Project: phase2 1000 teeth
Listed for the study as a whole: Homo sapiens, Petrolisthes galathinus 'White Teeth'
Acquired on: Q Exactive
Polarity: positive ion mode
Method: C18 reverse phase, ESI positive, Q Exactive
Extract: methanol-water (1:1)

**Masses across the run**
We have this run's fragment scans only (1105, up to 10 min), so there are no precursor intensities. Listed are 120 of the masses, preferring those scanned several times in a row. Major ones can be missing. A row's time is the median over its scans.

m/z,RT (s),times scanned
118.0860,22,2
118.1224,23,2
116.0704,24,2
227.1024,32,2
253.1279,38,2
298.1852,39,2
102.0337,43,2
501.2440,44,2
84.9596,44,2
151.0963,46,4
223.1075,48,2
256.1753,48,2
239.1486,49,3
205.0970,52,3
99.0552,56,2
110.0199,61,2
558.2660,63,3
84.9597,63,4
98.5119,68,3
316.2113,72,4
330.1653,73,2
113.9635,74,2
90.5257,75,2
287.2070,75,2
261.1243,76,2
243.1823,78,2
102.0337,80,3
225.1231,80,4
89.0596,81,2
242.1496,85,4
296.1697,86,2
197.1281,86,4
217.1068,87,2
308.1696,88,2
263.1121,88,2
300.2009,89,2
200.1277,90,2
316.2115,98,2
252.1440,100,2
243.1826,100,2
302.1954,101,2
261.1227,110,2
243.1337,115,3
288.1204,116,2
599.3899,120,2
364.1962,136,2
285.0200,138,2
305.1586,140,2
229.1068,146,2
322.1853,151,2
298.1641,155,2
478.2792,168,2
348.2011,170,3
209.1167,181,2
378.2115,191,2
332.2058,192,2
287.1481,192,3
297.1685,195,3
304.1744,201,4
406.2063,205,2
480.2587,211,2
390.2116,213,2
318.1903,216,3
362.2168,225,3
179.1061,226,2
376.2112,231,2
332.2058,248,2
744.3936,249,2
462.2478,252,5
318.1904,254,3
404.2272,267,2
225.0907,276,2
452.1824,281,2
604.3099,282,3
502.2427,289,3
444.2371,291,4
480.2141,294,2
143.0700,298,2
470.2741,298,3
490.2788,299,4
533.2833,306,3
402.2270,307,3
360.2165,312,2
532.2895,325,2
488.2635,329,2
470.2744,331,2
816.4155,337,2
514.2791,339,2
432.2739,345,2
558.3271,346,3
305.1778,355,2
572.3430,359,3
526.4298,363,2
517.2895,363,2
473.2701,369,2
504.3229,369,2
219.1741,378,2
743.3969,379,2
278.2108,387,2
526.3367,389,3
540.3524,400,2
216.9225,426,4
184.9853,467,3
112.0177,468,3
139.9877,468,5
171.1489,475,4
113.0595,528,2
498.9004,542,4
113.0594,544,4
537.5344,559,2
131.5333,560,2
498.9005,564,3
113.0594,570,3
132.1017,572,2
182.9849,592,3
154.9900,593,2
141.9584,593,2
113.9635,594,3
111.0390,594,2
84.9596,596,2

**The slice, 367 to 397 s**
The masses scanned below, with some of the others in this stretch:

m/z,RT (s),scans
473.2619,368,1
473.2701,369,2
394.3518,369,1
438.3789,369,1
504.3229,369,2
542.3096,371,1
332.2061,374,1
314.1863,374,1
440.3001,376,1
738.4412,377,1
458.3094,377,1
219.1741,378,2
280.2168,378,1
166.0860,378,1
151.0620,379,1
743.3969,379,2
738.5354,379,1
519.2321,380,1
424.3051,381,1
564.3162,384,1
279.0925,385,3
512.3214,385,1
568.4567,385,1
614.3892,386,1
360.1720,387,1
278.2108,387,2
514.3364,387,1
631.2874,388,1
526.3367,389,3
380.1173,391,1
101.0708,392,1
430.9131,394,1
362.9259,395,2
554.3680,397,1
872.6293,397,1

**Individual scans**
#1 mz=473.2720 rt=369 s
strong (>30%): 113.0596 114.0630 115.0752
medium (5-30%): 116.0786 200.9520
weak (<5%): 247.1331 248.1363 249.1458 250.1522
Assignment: Best ion formula, uncertain: C27H38NO6+. The selected precursor is its M+1 isotope peak. Confidence 0.60.

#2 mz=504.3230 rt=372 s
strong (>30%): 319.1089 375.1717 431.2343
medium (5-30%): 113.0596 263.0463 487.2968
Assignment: Tentatively CC(C)(C)c1cc2c(c(C(C)(C)C)c1)OP(=O)(O)Oc1c(cc(C(C)(C)C)cc1C(C)(C)C)C2 (C29H43O4P, [M+NH4]+). Confidence 0.63.
Possible structures for C29H43O4P [M+NH4]+ (probability):
CC(C)(C)c1cc2c(c(C(C)(C)C)c1)OP(=O)(O)Oc1c(cc(C(C)(C)C)cc1C(C)(C)C)C2 (0.63)
other (0.37)
Peaks:
487.2968 C29H44O4P+ loss of NH3
431.2343 C25H36O4P+ loss of C4H11N
375.1717 C21H28O4P+
319.1089 C17H20O4P+
263.0463 C13H12O4P+

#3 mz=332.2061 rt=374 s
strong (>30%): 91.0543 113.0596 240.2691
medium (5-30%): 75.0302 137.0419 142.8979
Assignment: Fragments with one fitting formula: 113.0596 C6H9O2+, 91.0543 C7H7+. Possible markers: 91.0543 (benzyl or tropylium).

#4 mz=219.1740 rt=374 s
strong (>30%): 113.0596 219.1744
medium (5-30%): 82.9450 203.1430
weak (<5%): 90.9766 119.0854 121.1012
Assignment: Ion formula C15H23O+; adduct and structure open.

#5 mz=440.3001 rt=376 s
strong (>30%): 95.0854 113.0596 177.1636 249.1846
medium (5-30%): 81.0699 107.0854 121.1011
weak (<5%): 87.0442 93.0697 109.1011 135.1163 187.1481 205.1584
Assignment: Best ion formula, uncertain: C24H42NO6+. Confidence 0.81.
Peaks:
249.1846 C16H25O2+
177.1636 C13H21+
121.1011 C9H13+
113.0596 C6H9O2+
107.0854 C8H11+
95.0854 C7H11+
81.0699 C6H9+

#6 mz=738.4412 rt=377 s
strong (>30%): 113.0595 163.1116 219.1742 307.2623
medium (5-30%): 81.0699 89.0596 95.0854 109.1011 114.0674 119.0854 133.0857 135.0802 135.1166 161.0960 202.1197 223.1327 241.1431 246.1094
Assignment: Tentative formulas, best first: C39H64NO12+, score 0.54. If C39H64NO12+: peaks explained: 307.2623 C20H35O2+, 241.1431 C13H21O4+, 223.1327 C13H19O3+, 219.1742 C15H23O+, 163.1116 C11H15O+, 161.0960 C11H13O+, 135.1166 C10H15+, 135.0802 C9H11O+, 133.0857 C6H13O3+, 119.0854 C9H11+, 113.0595 C6H9O2+, 109.1011 C8H13+, 95.0854 C7H11+, 89.0596 C4H9O2+, 81.0699 C6H9+.

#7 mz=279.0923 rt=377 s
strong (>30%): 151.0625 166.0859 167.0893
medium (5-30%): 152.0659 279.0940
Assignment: Tentative formulas, best first: C10H20N2O3PS+, score 0.62. If right, neutral C10H19N2O3PS, [M+H]+.

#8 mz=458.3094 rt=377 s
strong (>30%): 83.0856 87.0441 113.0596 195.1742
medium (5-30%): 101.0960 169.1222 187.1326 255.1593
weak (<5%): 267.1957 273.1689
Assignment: Ion formula C24H44NO7+; adduct and structure open. A better scan would help confirm this. Confidence 0.90.
Peaks:
255.1593 C14H23O4+
195.1742 C13H23O+
187.1326 C10H19O3+
169.1222 C10H17O2+
113.0596 C6H9O2+
101.0960 C6H13O+
87.0441 C4H7O2+
83.0856 C6H11+

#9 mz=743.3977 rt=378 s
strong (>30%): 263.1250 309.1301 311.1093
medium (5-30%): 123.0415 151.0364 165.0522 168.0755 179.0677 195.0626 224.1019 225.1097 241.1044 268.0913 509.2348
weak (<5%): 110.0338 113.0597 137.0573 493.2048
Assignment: Tentative formulas, best first: C39H60NaO12+, score 0.17.

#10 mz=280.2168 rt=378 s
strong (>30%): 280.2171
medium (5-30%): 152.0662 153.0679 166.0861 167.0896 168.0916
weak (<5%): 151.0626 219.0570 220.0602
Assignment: Best ion formula, uncertain: C17H28NO2+. The selected precursor is its M+2 isotope peak.

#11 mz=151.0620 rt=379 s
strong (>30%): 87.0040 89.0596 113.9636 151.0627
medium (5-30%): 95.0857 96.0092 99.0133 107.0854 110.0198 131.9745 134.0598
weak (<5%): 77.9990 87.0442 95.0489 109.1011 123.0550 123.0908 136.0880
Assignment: Fragments with one fitting formula: 89.0596 C4H9O2+. Possible markers: 89.0596 (polyethylene glycol unit).

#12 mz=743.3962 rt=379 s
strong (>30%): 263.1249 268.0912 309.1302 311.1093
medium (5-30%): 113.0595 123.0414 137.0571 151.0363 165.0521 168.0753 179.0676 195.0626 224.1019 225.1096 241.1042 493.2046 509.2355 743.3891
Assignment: Tentative formulas, best first: C39H60NaO12+, score 0.24.

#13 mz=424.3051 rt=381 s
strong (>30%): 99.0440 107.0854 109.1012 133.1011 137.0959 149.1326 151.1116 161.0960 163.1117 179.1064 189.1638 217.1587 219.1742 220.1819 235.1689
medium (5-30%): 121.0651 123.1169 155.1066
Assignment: C24H42NO5+; most likely C24H38O5 as [M+NH4]+. No structure assigned. Confidence 0.97.
Peaks:
235.1689 C15H23O2+
220.1819 C15H24O+•
219.1742 C15H23O+
217.1587 C15H21O+
189.1638 C14H21+
179.1064 C11H15O2+
163.1117 C11H15O+
161.0960 C11H13O+
155.1066 C9H15O2+
151.1116 C10H15O+
149.1326 C11H17+
137.0959 C9H13O+
133.1011 C10H13+
123.1169 C9H15+
121.0651 C8H9O+
109.1012 C8H13+
107.0854 C8H11+
99.0440 C5H7O2+

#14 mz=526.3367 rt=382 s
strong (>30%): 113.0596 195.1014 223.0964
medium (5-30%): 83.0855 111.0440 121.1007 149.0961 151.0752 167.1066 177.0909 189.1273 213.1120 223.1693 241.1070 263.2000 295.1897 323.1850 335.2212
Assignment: Ion formula C28H48NO8+; adduct and structure open. Confidence 0.98. Likely class: Carboxylic acids and derivatives.
Peaks:
335.2212 C20H31O4+
323.1850 C18H27O5+
295.1897 C17H27O4+
263.2000 C17H27O2+
241.1070 C12H17O5+
223.1693 C14H23O2+
223.0964 C12H15O4+
213.1120 C11H17O4+
195.1014 C11H15O3+
189.1273 C13H17O+
177.0909 C11H13O2+
167.1066 C10H15O2+
151.0752 C9H11O2+
149.0961 C10H13O+
121.1007 C9H13+
113.0596 C6H9O2+
111.0440 C6H7O2+
83.0855 C6H11+

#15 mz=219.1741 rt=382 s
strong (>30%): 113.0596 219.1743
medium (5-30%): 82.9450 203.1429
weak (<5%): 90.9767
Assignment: Ion formula C15H23O+; adduct and structure open.

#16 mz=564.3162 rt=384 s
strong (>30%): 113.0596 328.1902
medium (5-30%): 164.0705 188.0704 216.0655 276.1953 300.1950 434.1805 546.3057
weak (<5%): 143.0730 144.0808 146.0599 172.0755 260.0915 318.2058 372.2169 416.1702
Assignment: Level 4: C30H46NO9+.
Peaks:
546.3057 C30H44NO8+ loss of H2O
434.1805 C22H28NO8+
328.1902 C20H26NO3+
300.1950 C19H26NO2+
276.1953 C17H26NO2+
216.0655 C12H10NO3+
188.0704 C11H10NO2+
164.0705 C9H10NO2+
113.0596 C6H9O2+

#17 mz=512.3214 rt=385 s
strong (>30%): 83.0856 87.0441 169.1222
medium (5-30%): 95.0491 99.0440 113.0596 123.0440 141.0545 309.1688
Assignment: Best ion formula, uncertain: C27H46NO8+. Confidence 0.51.
Peaks:
309.1688 C17H25O5+
169.1222 C10H17O2+
141.0545 C7H9O3+
123.0440 C7H7O2+
113.0596 C6H9O2+
99.0440 C5H7O2+
95.0491 C6H7O+
87.0441 C4H7O2+
83.0856 C6H11+

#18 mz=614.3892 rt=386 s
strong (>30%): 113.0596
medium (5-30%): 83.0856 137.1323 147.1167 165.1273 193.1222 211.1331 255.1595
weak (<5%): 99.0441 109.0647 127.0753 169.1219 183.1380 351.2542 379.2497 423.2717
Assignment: Tentative formulas, best first: C32H56NO10+, score 0.74. If right, neutral C32H52O10, [M+NH4]+. If C32H56NO10+: fragment formulas: 423.2717 C24H39O6+, 255.1595 C14H23O4+, 211.1331 C12H19O3+, 193.1222 C12H17O2+, 183.1380 C11H19O2+, 165.1273 C11H17O+, 147.1167 C11H15+, 137.1323 C10H17+, 113.0596 C6H9O2+, 83.0856 C6H11+.

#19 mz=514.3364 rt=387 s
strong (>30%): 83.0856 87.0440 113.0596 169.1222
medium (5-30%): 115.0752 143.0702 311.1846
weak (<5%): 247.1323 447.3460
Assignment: Best ion formula, uncertain: C27H48NO8+. Confidence 0.61.
Peaks:
311.1846 C17H27O5+
169.1222 C10H17O2+
143.0702 C7H11O3+
115.0752 C6H11O2+
113.0596 C6H9O2+
87.0440 C4H7O2+
83.0856 C6H11+

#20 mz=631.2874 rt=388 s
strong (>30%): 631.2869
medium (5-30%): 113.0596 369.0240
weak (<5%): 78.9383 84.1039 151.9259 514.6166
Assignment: Fragments with one fitting formula: 113.0596 C6H9O2+. Tentative formulas, best first: C35H44NaO9+, score 0.13.

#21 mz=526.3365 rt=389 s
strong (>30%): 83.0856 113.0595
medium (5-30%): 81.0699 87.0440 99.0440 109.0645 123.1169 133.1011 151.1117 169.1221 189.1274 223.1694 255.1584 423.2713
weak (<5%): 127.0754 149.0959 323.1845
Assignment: C28H48NO8+; most likely C28H44O8 as [M+NH4]+. No structure assigned. Confidence 0.78.
Peaks:
255.1584 C14H23O4+
223.1694 C14H23O2+
189.1274 C13H17O+
169.1221 C10H17O2+
151.1117 C10H15O+
133.1011 C10H13+
123.1169 C9H15+
113.0595 C6H9O2+
109.0645 C7H9O+
99.0440 C5H7O2+
87.0440 C4H7O2+
83.0856 C6H11+
81.0699 C6H9+

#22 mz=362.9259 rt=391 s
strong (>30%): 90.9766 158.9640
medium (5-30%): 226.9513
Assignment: Reads as salt cluster ion. Confidence 0.80.

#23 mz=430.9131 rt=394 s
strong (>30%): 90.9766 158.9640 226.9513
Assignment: Reads as salt cluster ion. Confidence 0.84.

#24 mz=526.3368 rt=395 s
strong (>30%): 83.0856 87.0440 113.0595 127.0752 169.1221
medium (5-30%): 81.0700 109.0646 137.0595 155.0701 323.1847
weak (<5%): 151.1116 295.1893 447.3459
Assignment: Ion formula C28H48NO8+; adduct and structure open. A better scan would help confirm this. Confidence 0.91.
Peaks:
323.1847 C18H27O5+
169.1221 C10H17O2+
155.0701 C8H11O3+
137.0595 C8H9O2+
127.0752 C7H11O2+
113.0595 C6H9O2+
109.0646 C7H9O+
87.0440 C4H7O2+
83.0856 C6H11+
81.0700 C6H9+

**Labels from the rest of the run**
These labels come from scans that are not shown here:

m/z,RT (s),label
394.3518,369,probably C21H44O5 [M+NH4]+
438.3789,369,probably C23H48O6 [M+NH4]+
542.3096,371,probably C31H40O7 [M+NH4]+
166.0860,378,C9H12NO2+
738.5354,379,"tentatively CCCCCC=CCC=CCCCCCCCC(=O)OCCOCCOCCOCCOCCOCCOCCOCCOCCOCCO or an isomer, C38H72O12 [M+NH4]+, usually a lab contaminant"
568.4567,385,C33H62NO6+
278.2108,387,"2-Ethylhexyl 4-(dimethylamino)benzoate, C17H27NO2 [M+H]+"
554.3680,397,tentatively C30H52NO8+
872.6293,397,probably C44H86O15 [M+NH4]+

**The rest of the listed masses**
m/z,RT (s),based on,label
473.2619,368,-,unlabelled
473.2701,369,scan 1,perhaps an isotope peak of C27H38NO6+
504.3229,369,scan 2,"tentatively CC(C)(C)c1cc2c(c(C(C)(C)C)c1)OP(=O)(O)Oc1c(cc(C(C)(C)C)cc1C(C)(C)C)C2, C29H43O4P [M+NH4]+, usually a lab contaminant"
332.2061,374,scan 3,unlabelled
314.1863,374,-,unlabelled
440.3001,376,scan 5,tentatively C24H42NO6+
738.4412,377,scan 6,unlabelled
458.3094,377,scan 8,probably C24H44NO7+
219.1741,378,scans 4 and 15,probably C15H23O+
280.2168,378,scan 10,perhaps an isotope peak of C17H28NO2+
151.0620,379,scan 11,unlabelled
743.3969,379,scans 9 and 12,unlabelled
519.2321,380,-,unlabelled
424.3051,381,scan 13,probably C24H38O5 [M+NH4]+
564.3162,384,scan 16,C30H46NO9+
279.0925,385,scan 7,unlabelled
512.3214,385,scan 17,tentatively C27H46NO8+
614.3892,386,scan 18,unlabelled
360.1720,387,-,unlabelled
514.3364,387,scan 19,tentatively C27H48NO8+
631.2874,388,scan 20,unlabelled
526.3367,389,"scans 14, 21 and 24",probably C28H44O8 [M+NH4]+
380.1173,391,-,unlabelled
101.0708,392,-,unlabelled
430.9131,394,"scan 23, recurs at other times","probably a salt cluster ion (perhaps background, or a peak's tail)"
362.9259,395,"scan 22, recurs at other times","probably a salt cluster ion (perhaps background, or a peak's tail)"